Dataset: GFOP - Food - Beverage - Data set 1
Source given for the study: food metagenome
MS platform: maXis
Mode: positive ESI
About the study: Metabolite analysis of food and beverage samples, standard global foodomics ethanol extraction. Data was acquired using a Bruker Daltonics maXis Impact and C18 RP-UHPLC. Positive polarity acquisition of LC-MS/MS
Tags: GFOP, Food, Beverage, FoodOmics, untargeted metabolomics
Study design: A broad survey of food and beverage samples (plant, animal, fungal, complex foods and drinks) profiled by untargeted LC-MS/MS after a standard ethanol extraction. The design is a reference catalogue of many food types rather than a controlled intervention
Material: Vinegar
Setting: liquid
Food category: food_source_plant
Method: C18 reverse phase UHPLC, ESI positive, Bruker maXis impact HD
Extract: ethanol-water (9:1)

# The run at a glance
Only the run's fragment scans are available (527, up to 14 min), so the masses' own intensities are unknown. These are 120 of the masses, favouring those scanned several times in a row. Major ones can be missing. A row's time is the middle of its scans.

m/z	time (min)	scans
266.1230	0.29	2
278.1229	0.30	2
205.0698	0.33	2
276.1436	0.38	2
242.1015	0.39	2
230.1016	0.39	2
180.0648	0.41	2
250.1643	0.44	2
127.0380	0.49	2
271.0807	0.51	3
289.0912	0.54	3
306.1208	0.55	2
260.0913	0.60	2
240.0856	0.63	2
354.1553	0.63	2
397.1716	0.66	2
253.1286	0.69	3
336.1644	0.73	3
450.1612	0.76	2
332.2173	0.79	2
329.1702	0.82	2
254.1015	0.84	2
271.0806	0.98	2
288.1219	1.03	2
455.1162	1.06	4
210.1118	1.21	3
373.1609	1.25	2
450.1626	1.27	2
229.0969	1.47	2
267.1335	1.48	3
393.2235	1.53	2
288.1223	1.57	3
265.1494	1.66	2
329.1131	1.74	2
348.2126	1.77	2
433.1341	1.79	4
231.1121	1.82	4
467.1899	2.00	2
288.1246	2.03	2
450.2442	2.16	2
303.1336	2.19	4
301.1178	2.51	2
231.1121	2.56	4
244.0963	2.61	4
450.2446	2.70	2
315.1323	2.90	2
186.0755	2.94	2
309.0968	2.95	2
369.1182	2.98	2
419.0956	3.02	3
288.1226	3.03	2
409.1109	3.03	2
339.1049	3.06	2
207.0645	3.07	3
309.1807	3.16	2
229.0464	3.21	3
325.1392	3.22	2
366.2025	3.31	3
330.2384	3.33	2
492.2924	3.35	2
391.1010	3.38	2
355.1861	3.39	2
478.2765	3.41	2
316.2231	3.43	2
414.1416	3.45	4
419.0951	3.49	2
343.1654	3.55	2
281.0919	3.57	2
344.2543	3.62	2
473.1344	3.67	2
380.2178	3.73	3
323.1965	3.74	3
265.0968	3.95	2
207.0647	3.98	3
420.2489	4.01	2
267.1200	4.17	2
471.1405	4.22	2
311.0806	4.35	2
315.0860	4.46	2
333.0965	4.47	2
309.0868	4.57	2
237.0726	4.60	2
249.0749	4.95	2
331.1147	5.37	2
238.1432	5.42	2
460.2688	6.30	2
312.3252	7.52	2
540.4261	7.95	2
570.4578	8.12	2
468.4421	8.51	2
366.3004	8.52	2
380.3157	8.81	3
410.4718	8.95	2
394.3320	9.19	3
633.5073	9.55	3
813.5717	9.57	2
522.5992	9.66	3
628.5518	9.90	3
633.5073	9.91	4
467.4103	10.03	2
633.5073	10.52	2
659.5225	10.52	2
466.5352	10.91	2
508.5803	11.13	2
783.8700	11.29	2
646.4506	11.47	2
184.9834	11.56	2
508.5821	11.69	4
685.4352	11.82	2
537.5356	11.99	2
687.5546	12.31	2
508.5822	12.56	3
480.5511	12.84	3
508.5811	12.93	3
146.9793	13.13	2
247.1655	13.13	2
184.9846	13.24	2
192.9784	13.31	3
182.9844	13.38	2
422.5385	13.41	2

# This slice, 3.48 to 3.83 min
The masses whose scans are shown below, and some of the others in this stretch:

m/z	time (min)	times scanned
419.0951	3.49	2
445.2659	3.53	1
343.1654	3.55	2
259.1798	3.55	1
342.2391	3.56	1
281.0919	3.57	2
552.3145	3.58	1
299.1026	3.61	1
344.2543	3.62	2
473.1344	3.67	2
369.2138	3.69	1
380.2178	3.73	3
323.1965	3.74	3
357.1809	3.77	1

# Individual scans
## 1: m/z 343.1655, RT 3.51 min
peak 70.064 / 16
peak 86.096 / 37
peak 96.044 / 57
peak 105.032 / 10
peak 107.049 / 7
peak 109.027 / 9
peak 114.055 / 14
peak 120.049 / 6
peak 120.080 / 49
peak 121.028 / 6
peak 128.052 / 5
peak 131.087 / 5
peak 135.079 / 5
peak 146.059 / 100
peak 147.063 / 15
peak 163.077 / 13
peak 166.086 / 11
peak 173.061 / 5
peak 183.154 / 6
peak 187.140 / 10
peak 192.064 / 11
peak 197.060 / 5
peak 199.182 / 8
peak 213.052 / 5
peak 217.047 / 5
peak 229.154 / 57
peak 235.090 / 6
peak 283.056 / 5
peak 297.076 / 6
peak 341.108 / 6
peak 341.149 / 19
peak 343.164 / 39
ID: Ion C19H23N2O4+, likely [M+H]+ of C19H22N2O4; structure open. Estimated probability 0.81.
Assigned peaks: 70.064 = C4H8N+ | 86.096 = C5H12N+ | 96.044 = C5H6NO+ | 105.032 = C7H5O+ | 107.049 = C7H7O+ | 109.027 = C6H5O2+ | 114.055 = C5H8NO2+ | 120.080 = C8H10N+ | 121.028 = C7H5O2+ | 135.079 = C9H11O+ | 146.059 = C9H8NO+ | 166.086 = C9H12NO2+ | 192.064 = C10H10NO3+ | 213.052 = C13H9O3+ | 217.047 = C12H9O4+ | 343.164 = precursor

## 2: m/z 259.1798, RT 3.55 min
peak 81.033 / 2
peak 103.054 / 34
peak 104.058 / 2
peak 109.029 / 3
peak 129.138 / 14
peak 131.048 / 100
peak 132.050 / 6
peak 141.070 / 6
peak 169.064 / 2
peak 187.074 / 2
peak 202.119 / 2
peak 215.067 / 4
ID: Ion C16H23N2O+, likely [M+H]+ of C16H22N2O; structure open. Estimated probability 0.97. Class: Cinnamic acids and derivatives.
Assigned peaks: 103.054 = C8H7+ | 129.138 = C7H17N2+ | 131.048 = C9H7O+ | 141.070 = C11H9+
Ranked candidates for C16H22N2O [M+H]+: 0.35 CC1CN(C(=O)C=Cc2ccccc2)C(C)CN1C | 0.65 none of these

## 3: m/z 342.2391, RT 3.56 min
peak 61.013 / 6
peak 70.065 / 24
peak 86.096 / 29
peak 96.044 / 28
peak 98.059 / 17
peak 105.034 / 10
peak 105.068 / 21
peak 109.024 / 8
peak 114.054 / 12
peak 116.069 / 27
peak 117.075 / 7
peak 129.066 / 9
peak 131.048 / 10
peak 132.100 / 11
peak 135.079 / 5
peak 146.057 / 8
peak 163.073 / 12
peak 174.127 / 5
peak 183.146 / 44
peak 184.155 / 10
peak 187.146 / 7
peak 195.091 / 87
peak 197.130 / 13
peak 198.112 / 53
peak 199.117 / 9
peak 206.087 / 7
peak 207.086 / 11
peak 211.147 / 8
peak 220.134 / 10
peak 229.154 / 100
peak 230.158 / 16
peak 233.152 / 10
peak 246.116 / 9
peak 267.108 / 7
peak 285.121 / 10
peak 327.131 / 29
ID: Likely diprotin A, CCC(C)C(N)C(=O)N1CCCC1C(=O)NC(C(=O)O)C(C)CC or a close isomer (C17H31N3O4, [M+H]+). Estimated probability 0.75.
Assigned peaks: 70.065 = C4H8N+ | 86.096 = C5H12N+ | 96.044 = C5H6NO+ | 98.059 = C5H8NO+ | 105.034 = C7H5O+ | 105.068 = C8H9+ | 114.054 = C5H8NO2+ | 116.069 = C5H10NO2+ | 129.066 = C5H9N2O2+ | 131.048 = C9H7O+ | 132.100 = C6H14NO2+ | 135.079 = C9H11O+ | 174.127 = C12H16N+ | 187.146 = C14H19+ | 197.130 = C15H17+ | 198.112 = C10H16NO3+ | 211.147 = C16H19+ | 229.154 = C11H21N2O3+ | 233.152 = C15H21O2+
Ranked candidates for C17H31N3O4 [M+H]+: 0.22 diprotin A, CCC(C)C(N)C(=O)N1CCCC1C(=O)NC(C(=O)O)C(C)CC | 0.06 Leu-Pro-Ile, CCC(C)C(NC(=O)C1CCCN1C(=O)C(N)CC(C)C)C(=O)O | 0.04 Ile-Pro-Leu, CCC(C)C(N)C(=O)N1CCCC1C(=O)NC(CC(C)C)C(=O)O | 0.03 CCC(C)C(N)C(=O)N1CCCC1C(=O)NC(C(=O)OC)C(C)C (in silico) | 0.65 none of these

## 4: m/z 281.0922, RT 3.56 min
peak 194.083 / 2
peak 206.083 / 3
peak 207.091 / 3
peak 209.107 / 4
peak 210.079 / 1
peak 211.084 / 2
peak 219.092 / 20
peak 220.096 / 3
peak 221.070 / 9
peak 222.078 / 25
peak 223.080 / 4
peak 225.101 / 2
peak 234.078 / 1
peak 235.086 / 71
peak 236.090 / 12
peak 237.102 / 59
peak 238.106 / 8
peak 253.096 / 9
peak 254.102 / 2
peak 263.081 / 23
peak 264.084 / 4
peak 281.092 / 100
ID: Composition C16H13N2O3+; not identified further. Estimated probability 1.00.
Assigned peaks: 207.091 = C14H11N2+ loss of C2H2O3 | 209.107 = C14H13N2+ loss of C2O3 | 219.092 = C15H11N2+ loss of CH2O3 | 221.070 = C14H9N2O+ loss of C2H4O2 | 235.086 = C15H11N2O+ loss of CH2O2 | 237.102 = C15H13N2O+ loss of CO2 | 253.096 = C15H13N2O2+ loss of CO | 263.081 = C16H11N2O2+ loss of H2O | 281.092 = precursor

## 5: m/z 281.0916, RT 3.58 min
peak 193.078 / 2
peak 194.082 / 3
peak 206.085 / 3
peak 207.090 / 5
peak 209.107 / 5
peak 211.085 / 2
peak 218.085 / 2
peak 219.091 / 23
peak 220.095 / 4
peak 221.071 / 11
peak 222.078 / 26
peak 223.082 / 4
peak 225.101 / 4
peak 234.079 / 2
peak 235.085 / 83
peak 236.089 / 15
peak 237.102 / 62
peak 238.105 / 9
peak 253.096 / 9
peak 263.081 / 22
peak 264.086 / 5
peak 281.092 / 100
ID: Composition C16H13N2O3+; not identified further. Estimated probability 1.00.
Assigned peaks: 207.090 = C14H11N2+ loss of C2H2O3 | 209.107 = C14H13N2+ loss of C2O3 | 219.091 = C15H11N2+ loss of CH2O3 | 221.071 = C14H9N2O+ loss of C2H4O2 | 225.101 = C14H13N2O+ loss of C2O2 | 235.085 = C15H11N2O+ loss of CH2O2 | 237.102 = C15H13N2O+ loss of CO2 | 253.096 = C15H13N2O2+ loss of CO | 263.081 = C16H11N2O2+ loss of H2O | 281.092 = precursor

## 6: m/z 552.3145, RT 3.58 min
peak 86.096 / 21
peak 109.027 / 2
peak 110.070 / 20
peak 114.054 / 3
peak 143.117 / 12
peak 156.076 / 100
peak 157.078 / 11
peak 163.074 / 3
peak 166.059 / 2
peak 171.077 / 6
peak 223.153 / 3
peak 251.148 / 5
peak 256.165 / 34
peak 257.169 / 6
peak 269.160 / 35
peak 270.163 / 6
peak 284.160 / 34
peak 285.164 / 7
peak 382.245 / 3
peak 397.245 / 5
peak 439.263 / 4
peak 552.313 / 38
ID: Ion C25H42N7O7+, likely [M+H]+ of C25H41N7O7; structure open. Estimated probability 0.96.
Assigned peaks: 86.096 = C5H12N+ | 110.070 = C5H8N3+ | 143.117 = C7H15N2O+ | 156.076 = C6H10N3O2+ | 171.077 = C7H11N2O3+ | 256.165 = C12H22N3O3+ | 552.313 = precursor

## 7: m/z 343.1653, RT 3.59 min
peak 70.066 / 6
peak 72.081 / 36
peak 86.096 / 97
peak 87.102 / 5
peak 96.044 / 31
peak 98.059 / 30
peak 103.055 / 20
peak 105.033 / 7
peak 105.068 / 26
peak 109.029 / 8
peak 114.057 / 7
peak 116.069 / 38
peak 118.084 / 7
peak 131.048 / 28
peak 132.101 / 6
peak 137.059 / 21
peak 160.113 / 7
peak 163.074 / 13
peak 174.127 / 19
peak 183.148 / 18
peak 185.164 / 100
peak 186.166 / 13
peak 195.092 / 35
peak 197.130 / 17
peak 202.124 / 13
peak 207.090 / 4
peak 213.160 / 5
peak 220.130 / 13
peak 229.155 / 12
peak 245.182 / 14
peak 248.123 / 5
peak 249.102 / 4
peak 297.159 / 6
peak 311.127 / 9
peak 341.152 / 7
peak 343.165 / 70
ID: Best ion formula, uncertain: C19H23N2O4+. Estimated probability 0.61.
Assigned peaks: 70.066 = C4H8N+ | 72.081 = C4H10N+ | 86.096 = C5H12N+ | 96.044 = C5H6NO+ | 98.059 = C5H8NO+ | 103.055 = C8H7+ | 105.033 = C7H5O+ | 105.068 = C8H9+ | 109.029 = C6H5O2+ | 116.069 = C5H10NO2+ | 118.084 = C5H12NO2+ | 131.048 = C9H7O+ | 132.101 = C6H14NO2+ | 137.059 = C8H9O2+ | 160.113 = C11H14N+ | 163.074 = C10H11O2+ | 174.127 = C12H16N+ | 195.092 = C13H11N2+ | 197.130 = C15H17+ | 207.090 = C14H11N2+ | 249.102 = C16H13N2O+ | 297.159 = C18H21N2O2+ loss of CH2O2 | 343.165 = precursor

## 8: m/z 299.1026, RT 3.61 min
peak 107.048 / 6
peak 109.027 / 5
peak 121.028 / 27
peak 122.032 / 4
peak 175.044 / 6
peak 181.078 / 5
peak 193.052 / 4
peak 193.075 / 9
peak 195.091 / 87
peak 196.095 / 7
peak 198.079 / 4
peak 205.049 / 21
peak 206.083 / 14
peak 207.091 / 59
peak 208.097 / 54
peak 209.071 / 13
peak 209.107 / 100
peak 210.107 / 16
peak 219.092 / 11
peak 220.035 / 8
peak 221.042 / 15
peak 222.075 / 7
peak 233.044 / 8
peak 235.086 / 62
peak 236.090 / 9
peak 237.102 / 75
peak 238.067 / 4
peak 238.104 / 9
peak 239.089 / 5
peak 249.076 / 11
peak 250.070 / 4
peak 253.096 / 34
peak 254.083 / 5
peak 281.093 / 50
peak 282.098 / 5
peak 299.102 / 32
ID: Ion C16H15N2O4+, likely [M+H]+ of C16H14N2O4; structure open. Estimated probability 0.92.
Assigned peaks: 107.048 = C7H7O+ | 109.027 = C6H5O2+ | 121.028 = C7H5O2+ | 193.075 = C13H9N2+ | 195.091 = C13H11N2+ | 205.049 = C11H9O4+ loss of C5H6N2 | 207.091 = C14H11N2+ loss of C2H4O4 | 209.071 = C13H9N2O+ loss of C3H6O3 | 209.107 = C14H13N2+ loss of C2H2O4 | 219.092 = C15H11N2+ loss of CH4O4 | 222.075 = C11H12NO4+ loss of C5H3N | 235.086 = C15H11N2O+ loss of CH2O2 + H2O | 237.102 = C15H13N2O+ loss of CH2O3 | 253.096 = C15H13N2O2+ loss of CH2O2 | 281.093 = C16H13N2O3+ loss of H2O | 299.102 = precursor

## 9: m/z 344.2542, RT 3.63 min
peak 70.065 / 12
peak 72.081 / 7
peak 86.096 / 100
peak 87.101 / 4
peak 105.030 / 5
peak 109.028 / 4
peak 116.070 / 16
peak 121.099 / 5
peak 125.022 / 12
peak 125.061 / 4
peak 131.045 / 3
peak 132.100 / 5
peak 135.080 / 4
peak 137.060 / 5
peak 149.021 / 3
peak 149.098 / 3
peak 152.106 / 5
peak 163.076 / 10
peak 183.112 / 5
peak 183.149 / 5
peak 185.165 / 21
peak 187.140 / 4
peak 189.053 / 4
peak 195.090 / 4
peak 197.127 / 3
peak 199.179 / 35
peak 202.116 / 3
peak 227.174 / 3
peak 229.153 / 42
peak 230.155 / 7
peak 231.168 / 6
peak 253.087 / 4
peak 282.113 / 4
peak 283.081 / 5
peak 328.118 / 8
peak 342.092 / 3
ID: Ion C17H34N3O4+, likely [M+H]+ of C17H33N3O4; structure open. Estimated probability 0.94.
Assigned peaks: 70.065 = C4H8N+ | 72.081 = C4H10N+ | 86.096 = C5H12N+ | 105.030 = C2H5N2O3+ | 109.028 = C6H5O2+ | 116.070 = C5H10NO2+ | 121.099 = C9H13+ | 125.022 = C6H5O3+ | 132.100 = C6H14NO2+ | 135.080 = C9H11O+ | 137.060 = C8H9O2+ | 152.106 = C9H14NO+ | 183.112 = C9H15N2O2+ | 183.149 = C10H19N2O+ | 185.165 = C10H21N2O+ | 189.053 = C11H9O3+ | 199.179 = C11H23N2O+ | 229.153 = C11H21N2O3+ | 231.168 = C11H23N2O3+
Ranked candidates for C17H33N3O4 [M+H]+: 0.08 Leu-Leu-Val, CC(C)CC(N)C(=O)NC(CC(C)C)C(=O)NC(C(=O)O)C(C)C | 0.04 Ile-Leu-Val, CCC(C)C(N)C(=O)NC(CC(C)C)C(=O)NC(C(=O)O)C(C)C | 0.88 none of these

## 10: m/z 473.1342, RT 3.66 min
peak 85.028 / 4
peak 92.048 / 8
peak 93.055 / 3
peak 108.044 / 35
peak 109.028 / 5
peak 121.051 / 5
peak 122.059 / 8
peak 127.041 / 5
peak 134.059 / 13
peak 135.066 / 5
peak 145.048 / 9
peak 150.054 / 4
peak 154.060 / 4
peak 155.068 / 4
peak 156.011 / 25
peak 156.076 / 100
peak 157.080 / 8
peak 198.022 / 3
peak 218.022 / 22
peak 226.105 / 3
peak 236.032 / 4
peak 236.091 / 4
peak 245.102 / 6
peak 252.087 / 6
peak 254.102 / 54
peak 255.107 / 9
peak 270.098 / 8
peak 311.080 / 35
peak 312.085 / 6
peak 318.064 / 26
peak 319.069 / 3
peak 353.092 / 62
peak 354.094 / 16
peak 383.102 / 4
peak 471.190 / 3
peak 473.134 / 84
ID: Ion C18H25N4O9S+, likely [M+H]+ of C18H24N4O9S; structure open. Estimated probability 1.00.
Assigned peaks: 92.048 = C6H6N+ | 108.044 = C6H6NO+ | 109.028 = C6H5O2+ | 121.051 = C5H5N4+ | 122.059 = C7H8NO+ | 134.059 = C8H8NO+ | 135.066 = C6H7N4+ | 145.048 = C6H9O4+ | 154.060 = C6H8N3O2+ | 156.011 = C6H6NO2S+ | 156.076 = C6H10N3O2+ | 236.091 = C12H14NO4+ | 254.102 = C12H16NO5+ | 311.080 = C12H15N4O4S+ | 318.064 = C12H16NO7S+ | 353.092 = C14H17N4O5S+ | 383.102 = C15H19N4O6S+ loss of C3H6O3 | 473.134 = precursor
Ranked candidates for C18H24N4O9S [M+H]+: 0.18 COc1cc(NS(=O)(=O)c2ccc(NC3OC(CO)C(O)C(O)C3O)cc2)nc(OC)n1 (in silico) | 0.82 none of these

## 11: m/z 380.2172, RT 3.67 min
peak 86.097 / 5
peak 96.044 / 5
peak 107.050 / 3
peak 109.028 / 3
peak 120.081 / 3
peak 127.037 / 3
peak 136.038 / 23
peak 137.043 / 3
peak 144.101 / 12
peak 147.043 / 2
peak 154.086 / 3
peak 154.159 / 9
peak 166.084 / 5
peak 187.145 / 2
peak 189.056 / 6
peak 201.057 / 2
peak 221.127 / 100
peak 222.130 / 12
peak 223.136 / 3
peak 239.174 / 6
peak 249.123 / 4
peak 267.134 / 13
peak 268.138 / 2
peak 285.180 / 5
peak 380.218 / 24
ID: Composition C19H30N3O5+; not identified further. Estimated probability 0.96. Class: Carboxylic acids and derivatives.
Assigned peaks: 86.097 = C5H12N+ | 96.044 = C5H6NO+ | 136.038 = C7H6NO2+ | 144.101 = C7H14NO2+ | 154.159 = C10H20N+ | 221.127 = C12H17N2O2+ | 239.174 = C13H23N2O2+ | 267.134 = C13H19N2O4+ | 285.180 = C14H25N2O4+ loss of C5H5NO | 380.218 = precursor

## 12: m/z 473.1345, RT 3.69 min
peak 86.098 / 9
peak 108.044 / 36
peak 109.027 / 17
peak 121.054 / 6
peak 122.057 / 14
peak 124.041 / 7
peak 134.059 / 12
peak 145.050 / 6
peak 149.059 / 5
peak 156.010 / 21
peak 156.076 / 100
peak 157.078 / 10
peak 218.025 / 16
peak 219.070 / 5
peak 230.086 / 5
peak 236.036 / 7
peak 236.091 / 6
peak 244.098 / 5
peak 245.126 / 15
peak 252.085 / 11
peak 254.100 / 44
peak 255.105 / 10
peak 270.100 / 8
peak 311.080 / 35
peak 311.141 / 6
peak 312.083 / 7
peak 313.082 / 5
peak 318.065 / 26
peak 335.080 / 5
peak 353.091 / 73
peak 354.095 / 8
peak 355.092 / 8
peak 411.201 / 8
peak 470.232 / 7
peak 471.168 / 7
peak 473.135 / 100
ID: Ion C18H25N4O9S+, likely [M+H]+ of C18H24N4O9S; structure open. Estimated probability 0.96. Class: Benzene and substituted derivatives.
Assigned peaks: 108.044 = C6H6NO+ | 109.027 = C6H5O2+ | 134.059 = C8H8NO+ | 145.050 = C7H5N4+ | 149.059 = C9H9O2+ | 156.010 = C6H6NO2S+ | 156.076 = C6H10N3O2+ | 230.086 = C6H16NO8+ | 236.036 = C11H10NO3S+ | 236.091 = C12H14NO4+ | 244.098 = C11H18NO3S+ | 245.126 = C14H17N2O2+ | 252.085 = C12H14NO5+ | 270.100 = C9H20NO6S+ | 311.080 = C12H15N4O4S+ | 311.141 = C15H23N2O3S+ | 473.135 = precursor
Ranked candidates for C18H24N4O9S [M+H]+: 0.18 COc1cc(NS(=O)(=O)c2ccc(NC3OC(CO)C(O)C(O)C3O)cc2)nc(OC)n1 (in silico) | 0.82 none of these

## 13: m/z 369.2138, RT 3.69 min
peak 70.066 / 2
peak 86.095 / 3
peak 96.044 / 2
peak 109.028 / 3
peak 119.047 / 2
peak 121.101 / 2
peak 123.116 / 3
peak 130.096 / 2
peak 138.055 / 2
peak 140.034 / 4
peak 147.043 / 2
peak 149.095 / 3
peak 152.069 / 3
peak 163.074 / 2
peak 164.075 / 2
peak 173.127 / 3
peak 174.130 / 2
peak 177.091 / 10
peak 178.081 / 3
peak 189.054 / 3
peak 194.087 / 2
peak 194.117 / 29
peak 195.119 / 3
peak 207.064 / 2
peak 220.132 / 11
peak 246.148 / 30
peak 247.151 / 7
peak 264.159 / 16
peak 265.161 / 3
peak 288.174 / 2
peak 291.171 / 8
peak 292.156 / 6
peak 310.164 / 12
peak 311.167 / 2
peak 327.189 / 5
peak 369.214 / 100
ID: Best ion formula, uncertain: C22H29N2O3+. A better scan would help confirm this. Estimated probability 0.58.
Assigned peaks: 86.095 = C5H12N+ | 96.044 = C5H6NO+ | 109.028 = C6H5O2+ | 121.101 = C9H13+ | 123.116 = C9H15+ | 138.055 = C7H8NO2+ | 140.034 = C6H6NO3+ | 147.043 = C9H7O2+ | 149.095 = C10H13O+ | 152.069 = C8H10NO2+ | 163.074 = C10H11O2+ | 173.127 = C8H17N2O2+ | 177.091 = C11H13O2+ | 189.054 = C11H9O3+ | 194.117 = C11H16NO2+ | 220.132 = C13H18NO2+ | 246.148 = C15H20NO2+ | 264.159 = C15H22NO3+ | 288.174 = C21H22N+ | 369.214 = precursor

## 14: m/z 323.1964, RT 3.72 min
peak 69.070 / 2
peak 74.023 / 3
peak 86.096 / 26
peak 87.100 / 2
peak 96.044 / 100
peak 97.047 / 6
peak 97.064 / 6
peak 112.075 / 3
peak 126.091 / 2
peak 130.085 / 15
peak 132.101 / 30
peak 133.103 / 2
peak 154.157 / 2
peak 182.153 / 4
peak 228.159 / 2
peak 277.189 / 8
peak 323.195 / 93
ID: Composition C17H27N2O4+; not identified further. Estimated probability 0.98. Class: Carboxylic acids and derivatives.
Assigned peaks: 86.096 = C5H12N+ | 96.044 = C5H6NO+ | 97.064 = C6H9O+ | 130.085 = C6H12NO2+ | 132.101 = C6H14NO2+ | 277.189 = C16H25N2O2+ loss of CH2O2 | 323.195 = precursor

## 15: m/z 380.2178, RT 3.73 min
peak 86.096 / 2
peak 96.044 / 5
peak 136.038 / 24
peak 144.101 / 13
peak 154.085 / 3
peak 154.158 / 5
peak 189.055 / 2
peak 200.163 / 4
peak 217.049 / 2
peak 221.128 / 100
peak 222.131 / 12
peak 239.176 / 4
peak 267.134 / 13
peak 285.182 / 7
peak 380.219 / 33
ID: Composition C19H30N3O5+; not identified further. Estimated probability 0.96. Class: Carboxylic acids and derivatives.
Assigned peaks: 96.044 = C5H6NO+ | 136.038 = C7H6NO2+ | 144.101 = C7H14NO2+ | 154.158 = C10H20N+ | 200.163 = C11H22NO2+ | 221.128 = C12H17N2O2+ | 267.134 = C13H19N2O4+ | 380.219 = precursor

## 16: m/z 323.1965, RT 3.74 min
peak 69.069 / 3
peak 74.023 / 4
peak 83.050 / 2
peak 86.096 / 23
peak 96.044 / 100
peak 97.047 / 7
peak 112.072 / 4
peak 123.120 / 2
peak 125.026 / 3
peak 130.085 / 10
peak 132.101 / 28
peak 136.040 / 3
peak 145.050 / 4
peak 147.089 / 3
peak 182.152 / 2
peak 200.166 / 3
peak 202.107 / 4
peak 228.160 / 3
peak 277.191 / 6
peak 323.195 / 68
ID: Composition C17H27N2O4+; not identified further. Estimated probability 0.98. Class: Carboxylic acids and derivatives.
Assigned peaks: 86.096 = C5H12N+ | 96.044 = C5H6NO+ | 130.085 = C6H12NO2+ | 132.101 = C6H14NO2+ | 202.107 = C9H16NO4+ | 277.191 = C16H25N2O2+ loss of CH2O2 | 323.195 = precursor

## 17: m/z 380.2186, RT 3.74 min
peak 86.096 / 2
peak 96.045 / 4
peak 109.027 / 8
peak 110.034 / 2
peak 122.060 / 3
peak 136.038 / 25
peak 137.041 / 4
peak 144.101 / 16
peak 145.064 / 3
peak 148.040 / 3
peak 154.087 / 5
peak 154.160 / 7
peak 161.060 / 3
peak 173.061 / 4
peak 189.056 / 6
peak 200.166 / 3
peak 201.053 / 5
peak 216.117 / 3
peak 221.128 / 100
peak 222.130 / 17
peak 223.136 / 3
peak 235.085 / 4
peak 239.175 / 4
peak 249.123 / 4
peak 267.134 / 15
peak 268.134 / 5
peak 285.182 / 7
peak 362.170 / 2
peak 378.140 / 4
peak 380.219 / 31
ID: Composition C19H30N3O5+; not identified further. Estimated probability 0.96. Class: Carboxylic acids and derivatives.
Assigned peaks: 109.027 = C6H5O2+ | 136.038 = C7H6NO2+ | 144.101 = C7H14NO2+ | 201.053 = C12H9O3+ | 221.128 = C12H17N2O2+ | 239.175 = C13H23N2O2+ | 380.219 = precursor

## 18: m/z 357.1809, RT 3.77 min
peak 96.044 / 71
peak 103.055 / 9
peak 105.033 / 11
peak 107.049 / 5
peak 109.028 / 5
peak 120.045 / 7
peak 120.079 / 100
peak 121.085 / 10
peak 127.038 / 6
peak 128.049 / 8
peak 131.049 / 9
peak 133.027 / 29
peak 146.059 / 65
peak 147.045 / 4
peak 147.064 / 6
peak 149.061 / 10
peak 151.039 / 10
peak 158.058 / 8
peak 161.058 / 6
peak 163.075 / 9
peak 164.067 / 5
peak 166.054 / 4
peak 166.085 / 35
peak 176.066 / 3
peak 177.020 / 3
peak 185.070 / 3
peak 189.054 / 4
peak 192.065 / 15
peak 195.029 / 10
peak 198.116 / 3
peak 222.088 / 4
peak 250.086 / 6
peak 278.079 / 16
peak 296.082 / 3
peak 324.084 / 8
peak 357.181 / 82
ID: Ion C20H25N2O4+, likely [M+H]+ of C20H24N2O4; structure open. Estimated probability 0.90.
Assigned peaks: 96.044 = C5H6NO+ | 103.055 = C8H7+ | 105.033 = C7H5O+ | 107.049 = C7H7O+ | 109.028 = C6H5O2+ | 120.045 = C7H6NO+ | 120.079 = C8H10N+ | 127.038 = C6H7O3+ | 128.049 = C9H6N+ | 131.049 = C9H7O+ | 133.027 = C8H5O2+ | 146.059 = C9H8NO+ | 151.039 = C8H7O3+ | 158.058 = C10H8NO+ | 161.058 = C10H9O2+ | 163.075 = C10H11O2+ | 166.085 = C9H12NO2+ | 189.054 = C11H9O3+ | 192.065 = C10H10NO3+ | 357.181 = precursor

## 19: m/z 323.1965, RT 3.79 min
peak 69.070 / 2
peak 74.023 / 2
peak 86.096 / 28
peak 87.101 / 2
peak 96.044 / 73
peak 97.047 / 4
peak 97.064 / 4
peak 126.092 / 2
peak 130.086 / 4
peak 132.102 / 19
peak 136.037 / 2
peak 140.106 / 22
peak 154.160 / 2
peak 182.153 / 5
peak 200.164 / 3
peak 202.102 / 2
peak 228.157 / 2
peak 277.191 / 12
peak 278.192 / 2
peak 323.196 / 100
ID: Composition C17H27N2O4+; not identified further. Estimated probability 0.98. Class: Carboxylic acids and derivatives.
Assigned peaks: 86.096 = C5H12N+ | 96.044 = C5H6NO+ | 97.064 = C6H9O+ | 130.086 = C6H12NO2+ | 132.102 = C6H14NO2+ | 140.106 = C8H14NO+ | 182.153 = C11H20NO+ | 277.191 = C16H25N2O2+ loss of CH2O2 | 323.196 = precursor

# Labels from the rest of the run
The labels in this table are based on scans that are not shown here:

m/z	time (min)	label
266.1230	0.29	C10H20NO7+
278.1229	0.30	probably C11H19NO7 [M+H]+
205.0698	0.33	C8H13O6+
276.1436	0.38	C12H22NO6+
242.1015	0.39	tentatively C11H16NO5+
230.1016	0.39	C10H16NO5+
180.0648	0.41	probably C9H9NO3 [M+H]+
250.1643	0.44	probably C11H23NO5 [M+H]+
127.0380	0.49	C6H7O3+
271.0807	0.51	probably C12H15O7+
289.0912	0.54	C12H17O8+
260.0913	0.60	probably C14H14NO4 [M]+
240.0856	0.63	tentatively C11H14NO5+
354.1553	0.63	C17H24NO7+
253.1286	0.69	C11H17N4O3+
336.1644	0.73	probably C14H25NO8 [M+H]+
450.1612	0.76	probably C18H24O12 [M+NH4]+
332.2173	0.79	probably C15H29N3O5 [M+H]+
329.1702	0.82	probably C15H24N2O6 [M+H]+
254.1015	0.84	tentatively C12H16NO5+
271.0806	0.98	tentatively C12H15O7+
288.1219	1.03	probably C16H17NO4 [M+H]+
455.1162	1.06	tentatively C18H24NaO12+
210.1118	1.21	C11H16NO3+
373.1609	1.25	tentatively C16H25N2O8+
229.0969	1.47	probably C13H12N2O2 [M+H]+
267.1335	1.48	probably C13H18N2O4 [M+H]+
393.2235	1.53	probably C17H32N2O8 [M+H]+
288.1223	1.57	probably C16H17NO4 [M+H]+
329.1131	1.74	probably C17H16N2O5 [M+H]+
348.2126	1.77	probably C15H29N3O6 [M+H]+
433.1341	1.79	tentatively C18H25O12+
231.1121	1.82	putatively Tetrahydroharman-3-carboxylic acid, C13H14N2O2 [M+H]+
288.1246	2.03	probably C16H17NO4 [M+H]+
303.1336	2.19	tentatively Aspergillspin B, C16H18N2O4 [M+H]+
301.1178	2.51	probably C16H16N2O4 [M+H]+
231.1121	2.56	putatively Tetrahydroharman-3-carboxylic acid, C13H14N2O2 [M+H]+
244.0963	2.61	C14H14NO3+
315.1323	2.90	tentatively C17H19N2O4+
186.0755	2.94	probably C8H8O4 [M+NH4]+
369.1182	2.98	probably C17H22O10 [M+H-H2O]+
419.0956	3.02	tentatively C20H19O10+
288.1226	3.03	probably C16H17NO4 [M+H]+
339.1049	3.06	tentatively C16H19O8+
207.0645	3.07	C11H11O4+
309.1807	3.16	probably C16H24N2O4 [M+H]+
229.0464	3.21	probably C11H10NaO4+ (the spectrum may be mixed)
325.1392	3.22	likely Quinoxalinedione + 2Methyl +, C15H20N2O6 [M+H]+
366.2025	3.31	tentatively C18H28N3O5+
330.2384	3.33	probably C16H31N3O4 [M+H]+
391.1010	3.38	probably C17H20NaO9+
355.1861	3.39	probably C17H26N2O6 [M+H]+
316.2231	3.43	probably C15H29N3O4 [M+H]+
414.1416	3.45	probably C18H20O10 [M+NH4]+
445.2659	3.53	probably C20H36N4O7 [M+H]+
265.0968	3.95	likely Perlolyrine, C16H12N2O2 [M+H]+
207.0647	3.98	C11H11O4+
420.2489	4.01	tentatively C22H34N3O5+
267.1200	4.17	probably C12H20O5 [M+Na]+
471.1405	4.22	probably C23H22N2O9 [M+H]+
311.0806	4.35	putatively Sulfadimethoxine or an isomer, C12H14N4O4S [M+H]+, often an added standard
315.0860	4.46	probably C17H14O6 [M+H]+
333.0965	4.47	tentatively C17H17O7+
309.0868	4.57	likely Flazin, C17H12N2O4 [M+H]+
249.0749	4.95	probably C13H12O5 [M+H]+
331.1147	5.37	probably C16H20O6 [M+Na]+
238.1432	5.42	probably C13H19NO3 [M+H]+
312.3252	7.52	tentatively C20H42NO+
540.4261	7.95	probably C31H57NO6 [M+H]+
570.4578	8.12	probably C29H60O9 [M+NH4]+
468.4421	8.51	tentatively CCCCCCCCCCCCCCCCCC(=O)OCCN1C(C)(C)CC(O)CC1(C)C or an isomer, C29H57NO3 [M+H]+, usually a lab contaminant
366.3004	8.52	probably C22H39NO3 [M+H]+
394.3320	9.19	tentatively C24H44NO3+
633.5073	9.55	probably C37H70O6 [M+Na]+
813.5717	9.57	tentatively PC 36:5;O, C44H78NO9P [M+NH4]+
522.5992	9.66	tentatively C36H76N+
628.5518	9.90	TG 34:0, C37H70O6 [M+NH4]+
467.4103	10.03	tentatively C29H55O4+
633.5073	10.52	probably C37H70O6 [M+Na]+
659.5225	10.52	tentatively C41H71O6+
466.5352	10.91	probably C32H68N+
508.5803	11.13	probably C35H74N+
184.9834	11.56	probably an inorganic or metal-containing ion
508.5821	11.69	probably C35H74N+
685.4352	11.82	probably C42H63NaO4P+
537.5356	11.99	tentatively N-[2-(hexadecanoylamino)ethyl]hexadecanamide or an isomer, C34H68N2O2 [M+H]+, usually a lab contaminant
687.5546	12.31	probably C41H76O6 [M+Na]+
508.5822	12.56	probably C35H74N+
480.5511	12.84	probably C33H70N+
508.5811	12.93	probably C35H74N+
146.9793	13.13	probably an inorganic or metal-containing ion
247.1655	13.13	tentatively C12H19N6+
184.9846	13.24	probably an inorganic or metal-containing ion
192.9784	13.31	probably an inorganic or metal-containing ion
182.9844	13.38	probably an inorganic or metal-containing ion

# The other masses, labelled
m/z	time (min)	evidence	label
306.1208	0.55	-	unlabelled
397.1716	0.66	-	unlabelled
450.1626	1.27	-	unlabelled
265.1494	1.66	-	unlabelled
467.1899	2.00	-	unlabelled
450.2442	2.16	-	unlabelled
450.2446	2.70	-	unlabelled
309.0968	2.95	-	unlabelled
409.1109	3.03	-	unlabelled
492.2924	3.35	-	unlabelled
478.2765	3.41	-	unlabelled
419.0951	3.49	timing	probably [M+Na]+ of the molecule that gives 414.1416 (C18H20O10)
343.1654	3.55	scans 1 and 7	probably C19H22N2O4 [M+H]+
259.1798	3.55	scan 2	probably C16H22N2O [M+H]+
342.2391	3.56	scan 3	likely diprotin A or an isomer, C17H31N3O4 [M+H]+
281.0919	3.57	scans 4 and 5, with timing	probably [M+H-H2O]+ of the molecule that gives 299.1026 (C16H14N2O4)
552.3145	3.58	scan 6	probably C25H41N7O7 [M+H]+
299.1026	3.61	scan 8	probably C16H14N2O4 [M+H]+
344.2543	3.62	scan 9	probably C17H33N3O4 [M+H]+
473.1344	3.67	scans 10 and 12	probably C18H24N4O9S [M+H]+
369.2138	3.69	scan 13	tentatively C22H29N2O3+
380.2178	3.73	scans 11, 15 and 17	C19H30N3O5+
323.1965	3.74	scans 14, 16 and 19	C17H27N2O4+
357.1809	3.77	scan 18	probably C20H24N2O4 [M+H]+
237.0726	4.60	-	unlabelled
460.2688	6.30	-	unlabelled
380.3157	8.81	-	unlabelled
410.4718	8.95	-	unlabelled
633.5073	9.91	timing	probably [M+Na]+ of the molecule that gives 628.5518 (TG 34:0)
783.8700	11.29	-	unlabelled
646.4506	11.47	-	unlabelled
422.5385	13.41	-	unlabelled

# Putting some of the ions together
- At 3.45 min, 2 masses probably come from one molecule, C18H20O10: 414.1416 [M+NH4]+ and 419.0951 [M+Na]+.
- At 3.61 min, 2 masses probably come from one molecule, C16H14N2O4: 299.1026 [M+H]+ and 281.0919 [M+H-H2O]+.
- At 9.90 min, 2 masses probably come from one molecule, TG 34:0 (C37H70O6): 628.5518 [M+NH4]+ and 633.5073 [M+Na]+.